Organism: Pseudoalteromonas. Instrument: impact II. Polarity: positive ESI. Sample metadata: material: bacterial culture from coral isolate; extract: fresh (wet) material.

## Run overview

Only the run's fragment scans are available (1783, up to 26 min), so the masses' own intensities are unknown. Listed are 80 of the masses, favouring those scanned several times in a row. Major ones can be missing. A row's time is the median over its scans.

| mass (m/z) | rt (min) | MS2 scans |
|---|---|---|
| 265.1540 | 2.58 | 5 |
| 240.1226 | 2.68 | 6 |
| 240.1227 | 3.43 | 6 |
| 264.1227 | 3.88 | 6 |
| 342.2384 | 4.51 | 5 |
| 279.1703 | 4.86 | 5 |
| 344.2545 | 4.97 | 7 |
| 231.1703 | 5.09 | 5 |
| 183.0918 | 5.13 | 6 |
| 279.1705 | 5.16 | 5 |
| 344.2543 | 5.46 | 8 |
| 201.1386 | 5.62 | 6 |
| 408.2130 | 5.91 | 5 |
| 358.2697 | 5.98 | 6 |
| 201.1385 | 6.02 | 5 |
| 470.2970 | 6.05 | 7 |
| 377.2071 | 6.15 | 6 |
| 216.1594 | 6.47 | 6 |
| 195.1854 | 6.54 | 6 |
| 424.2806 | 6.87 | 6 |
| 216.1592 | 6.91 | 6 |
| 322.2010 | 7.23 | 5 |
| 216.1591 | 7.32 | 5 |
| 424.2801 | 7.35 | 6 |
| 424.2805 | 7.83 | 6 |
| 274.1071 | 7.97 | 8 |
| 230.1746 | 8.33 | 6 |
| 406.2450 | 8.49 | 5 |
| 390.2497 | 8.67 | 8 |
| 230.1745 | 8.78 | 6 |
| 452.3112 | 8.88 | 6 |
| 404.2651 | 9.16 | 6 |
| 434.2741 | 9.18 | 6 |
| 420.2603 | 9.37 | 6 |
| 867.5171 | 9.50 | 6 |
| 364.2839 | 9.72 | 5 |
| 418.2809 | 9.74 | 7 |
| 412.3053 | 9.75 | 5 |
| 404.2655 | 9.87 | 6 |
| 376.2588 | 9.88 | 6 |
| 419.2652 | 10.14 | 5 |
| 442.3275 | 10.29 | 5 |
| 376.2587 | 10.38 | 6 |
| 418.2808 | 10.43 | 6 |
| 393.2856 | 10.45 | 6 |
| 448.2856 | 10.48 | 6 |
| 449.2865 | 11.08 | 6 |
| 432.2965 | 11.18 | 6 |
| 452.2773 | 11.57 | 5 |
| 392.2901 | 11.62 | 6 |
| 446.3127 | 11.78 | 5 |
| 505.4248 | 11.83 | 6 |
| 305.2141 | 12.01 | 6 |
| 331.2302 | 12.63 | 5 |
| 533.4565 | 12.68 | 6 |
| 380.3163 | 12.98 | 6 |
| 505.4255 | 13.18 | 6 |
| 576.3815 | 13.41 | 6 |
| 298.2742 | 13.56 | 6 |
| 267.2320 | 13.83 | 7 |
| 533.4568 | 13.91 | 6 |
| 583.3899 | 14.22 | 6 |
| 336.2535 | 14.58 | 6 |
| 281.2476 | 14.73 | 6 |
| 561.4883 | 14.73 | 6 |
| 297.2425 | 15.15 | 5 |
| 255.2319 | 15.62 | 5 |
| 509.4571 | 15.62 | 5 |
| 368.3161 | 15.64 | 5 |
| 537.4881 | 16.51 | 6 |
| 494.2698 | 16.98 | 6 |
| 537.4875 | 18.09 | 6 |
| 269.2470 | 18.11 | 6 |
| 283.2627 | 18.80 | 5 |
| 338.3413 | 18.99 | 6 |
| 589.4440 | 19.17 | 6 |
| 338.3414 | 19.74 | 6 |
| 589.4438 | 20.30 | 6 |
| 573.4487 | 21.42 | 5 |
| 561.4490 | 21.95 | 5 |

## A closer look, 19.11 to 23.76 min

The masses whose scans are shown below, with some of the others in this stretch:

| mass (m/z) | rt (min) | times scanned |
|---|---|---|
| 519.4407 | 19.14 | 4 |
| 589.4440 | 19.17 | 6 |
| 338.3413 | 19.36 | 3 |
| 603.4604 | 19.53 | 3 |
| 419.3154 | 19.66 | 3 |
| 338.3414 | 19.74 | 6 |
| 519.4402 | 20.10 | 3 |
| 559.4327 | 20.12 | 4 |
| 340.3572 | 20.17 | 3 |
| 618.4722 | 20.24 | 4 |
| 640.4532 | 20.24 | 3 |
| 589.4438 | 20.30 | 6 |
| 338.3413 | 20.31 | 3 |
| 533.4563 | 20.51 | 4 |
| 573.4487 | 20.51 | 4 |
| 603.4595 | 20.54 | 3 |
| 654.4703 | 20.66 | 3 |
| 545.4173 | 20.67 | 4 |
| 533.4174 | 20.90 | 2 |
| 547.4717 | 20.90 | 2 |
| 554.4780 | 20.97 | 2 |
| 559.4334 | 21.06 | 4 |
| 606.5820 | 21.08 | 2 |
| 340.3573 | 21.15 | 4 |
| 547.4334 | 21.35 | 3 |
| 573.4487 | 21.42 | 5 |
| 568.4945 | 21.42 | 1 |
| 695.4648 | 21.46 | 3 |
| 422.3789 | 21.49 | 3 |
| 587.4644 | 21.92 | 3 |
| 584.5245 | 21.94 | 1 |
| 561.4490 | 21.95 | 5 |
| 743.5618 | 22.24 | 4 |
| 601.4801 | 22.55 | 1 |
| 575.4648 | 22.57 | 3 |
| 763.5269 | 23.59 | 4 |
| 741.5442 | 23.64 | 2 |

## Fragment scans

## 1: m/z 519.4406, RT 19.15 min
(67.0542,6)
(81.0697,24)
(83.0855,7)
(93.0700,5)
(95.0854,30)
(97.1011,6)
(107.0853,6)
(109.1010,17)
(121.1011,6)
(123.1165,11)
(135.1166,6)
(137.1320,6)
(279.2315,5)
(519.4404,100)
Ion formula probably C33H59O4+. Estimated probability 0.52.

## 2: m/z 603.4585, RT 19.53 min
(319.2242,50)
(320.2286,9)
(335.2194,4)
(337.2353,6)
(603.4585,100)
Ion formula probably C35H64NaO6+.

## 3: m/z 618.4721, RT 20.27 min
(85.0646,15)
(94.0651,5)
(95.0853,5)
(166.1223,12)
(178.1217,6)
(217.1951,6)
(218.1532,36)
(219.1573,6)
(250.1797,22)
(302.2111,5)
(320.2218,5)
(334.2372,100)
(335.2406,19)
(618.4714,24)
Fragments with one fitting formula: 94.0651 C6H8N+, 85.0646 C5H9O+. No confident formula. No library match.

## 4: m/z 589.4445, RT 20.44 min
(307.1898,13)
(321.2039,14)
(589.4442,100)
Peaks explained: 321.2039 C17H30NaO4+, 307.1898 C18H27O4+. Ion formula probably C34H62NaO6+. Estimated probability 0.76.

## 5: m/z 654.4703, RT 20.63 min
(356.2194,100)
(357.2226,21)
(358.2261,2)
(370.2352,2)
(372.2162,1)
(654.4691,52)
Candidate ion formulas, none certain: C35H69KNO7+, score 0.08. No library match.

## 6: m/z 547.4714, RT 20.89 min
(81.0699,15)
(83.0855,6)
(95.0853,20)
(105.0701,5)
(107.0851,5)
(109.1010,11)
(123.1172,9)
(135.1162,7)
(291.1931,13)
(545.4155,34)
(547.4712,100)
Assigned ions: 123.1172 C9H15+, 109.1010 C8H13+, 95.0853 C7H11+, 81.0699 C6H9+. Ion formula probably C35H63O4+. Estimated probability 0.67.

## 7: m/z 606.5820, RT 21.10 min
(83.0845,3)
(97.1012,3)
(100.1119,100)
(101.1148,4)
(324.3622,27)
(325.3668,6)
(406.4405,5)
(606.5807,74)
Assigned ions: 324.3622 C22H46N+, 100.1119 C6H14N+. Ion formula probably C39H76NO3+. Estimated probability 0.63.

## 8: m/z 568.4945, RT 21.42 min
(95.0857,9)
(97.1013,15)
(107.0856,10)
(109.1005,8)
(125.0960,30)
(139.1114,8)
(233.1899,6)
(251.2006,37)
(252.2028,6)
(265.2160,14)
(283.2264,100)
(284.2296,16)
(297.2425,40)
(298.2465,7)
Assigned ions: 297.2425 C18H33O3+, 283.2264 C17H31O3+. Ion formula probably C34H66NO5+.

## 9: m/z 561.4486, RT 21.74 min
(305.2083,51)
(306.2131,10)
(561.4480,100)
Ion formula probably C33H62NaO5+.

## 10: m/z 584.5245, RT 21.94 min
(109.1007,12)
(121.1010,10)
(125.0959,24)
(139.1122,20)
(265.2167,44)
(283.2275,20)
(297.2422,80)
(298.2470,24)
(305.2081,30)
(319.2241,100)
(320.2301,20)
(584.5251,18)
Peaks explained: 297.2422 C18H33O3+, 283.2275 C17H31O3+, 265.2167 C17H29O2+, 139.1122 C9H15O+, 125.0959 C8H13O+, 109.1007 C8H13+. Ion formula probably C35H70NO5+. Estimated probability 0.63.

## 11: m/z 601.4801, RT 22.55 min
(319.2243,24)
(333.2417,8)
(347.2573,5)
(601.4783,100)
Fragments: 347.2573 C22H35O3+, 333.2417 C21H33O3+, 319.2243 C18H32NaO3+. Ion formula probably C36H66NaO5+. Estimated probability 0.77.

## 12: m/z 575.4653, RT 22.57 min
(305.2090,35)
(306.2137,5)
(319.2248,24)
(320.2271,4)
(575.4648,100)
Likely formula C34H64O5 ([M+Na]+, ion C34H64NaO5+). Estimated probability 0.73.

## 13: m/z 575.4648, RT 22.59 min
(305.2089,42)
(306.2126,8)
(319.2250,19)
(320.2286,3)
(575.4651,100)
Assigned product ions: 319.2250 C18H32NaO3+, 305.2089 C17H30NaO3+. Likely formula C34H64O5 ([M+Na]+, ion C34H64NaO5+). Estimated probability 0.73.

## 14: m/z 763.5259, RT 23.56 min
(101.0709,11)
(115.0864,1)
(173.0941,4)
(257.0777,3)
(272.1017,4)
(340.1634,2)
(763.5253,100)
Fragments with one fitting formula: 115.0864 C5H11N2O+, 101.0709 C4H9N2O+. No confident formula. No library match.

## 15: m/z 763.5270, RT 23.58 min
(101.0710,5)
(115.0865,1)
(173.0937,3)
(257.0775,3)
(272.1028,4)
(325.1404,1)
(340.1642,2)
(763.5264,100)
Fragments with one fitting formula: 115.0865 C5H11N2O+, 101.0710 C4H9N2O+. No confident formula. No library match.

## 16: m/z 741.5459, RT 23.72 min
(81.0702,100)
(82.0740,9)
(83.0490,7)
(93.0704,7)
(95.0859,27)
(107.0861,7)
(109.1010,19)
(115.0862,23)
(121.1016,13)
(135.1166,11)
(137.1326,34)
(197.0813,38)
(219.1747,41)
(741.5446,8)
Candidate ion formulas, none certain: C49H73O5+, score 0.51. The first would be C49H72O5 as [M+H]+. If C49H73O5+: assigned product ions: 219.1747 C15H23O+, 81.0702 C6H9+. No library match.

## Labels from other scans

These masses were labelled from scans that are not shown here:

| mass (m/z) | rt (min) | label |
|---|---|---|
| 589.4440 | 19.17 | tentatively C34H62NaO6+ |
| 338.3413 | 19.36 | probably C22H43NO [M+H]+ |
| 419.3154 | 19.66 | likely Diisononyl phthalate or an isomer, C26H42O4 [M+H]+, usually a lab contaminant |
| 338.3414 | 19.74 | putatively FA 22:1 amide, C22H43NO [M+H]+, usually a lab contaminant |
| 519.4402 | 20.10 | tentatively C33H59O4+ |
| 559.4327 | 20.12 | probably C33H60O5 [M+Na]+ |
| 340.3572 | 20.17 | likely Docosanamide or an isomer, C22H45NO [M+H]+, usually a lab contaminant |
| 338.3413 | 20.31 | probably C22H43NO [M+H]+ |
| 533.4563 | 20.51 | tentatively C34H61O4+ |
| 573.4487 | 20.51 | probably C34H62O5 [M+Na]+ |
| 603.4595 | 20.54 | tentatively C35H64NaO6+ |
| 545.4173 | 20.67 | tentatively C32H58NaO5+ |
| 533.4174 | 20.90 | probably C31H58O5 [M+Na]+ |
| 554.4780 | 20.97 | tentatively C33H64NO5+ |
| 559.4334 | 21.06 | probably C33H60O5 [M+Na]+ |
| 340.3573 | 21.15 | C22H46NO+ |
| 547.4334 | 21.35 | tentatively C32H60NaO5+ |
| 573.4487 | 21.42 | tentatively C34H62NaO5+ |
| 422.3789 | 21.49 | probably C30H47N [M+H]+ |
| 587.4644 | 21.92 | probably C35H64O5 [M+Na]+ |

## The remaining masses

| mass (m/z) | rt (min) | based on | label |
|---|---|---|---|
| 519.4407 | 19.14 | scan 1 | tentatively C33H59O4+ |
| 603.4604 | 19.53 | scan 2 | tentatively C35H64NaO6+ |
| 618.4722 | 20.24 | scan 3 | no label |
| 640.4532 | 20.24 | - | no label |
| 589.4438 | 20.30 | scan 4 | tentatively C34H62NaO6+ |
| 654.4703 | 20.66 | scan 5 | no label |
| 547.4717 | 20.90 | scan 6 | tentatively C35H63O4+ |
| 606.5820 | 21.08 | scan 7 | tentatively C39H76NO3+ |
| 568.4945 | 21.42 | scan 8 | tentatively C34H66NO5+ |
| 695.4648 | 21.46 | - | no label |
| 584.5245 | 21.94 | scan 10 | tentatively C35H70NO5+ |
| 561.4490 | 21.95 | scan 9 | tentatively C33H62NaO5+ |
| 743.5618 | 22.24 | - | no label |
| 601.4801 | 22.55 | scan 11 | tentatively C36H66NaO5+ |
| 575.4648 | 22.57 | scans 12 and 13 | probably C34H64O5 [M+Na]+ |
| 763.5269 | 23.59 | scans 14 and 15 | no label |
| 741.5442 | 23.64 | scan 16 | no label |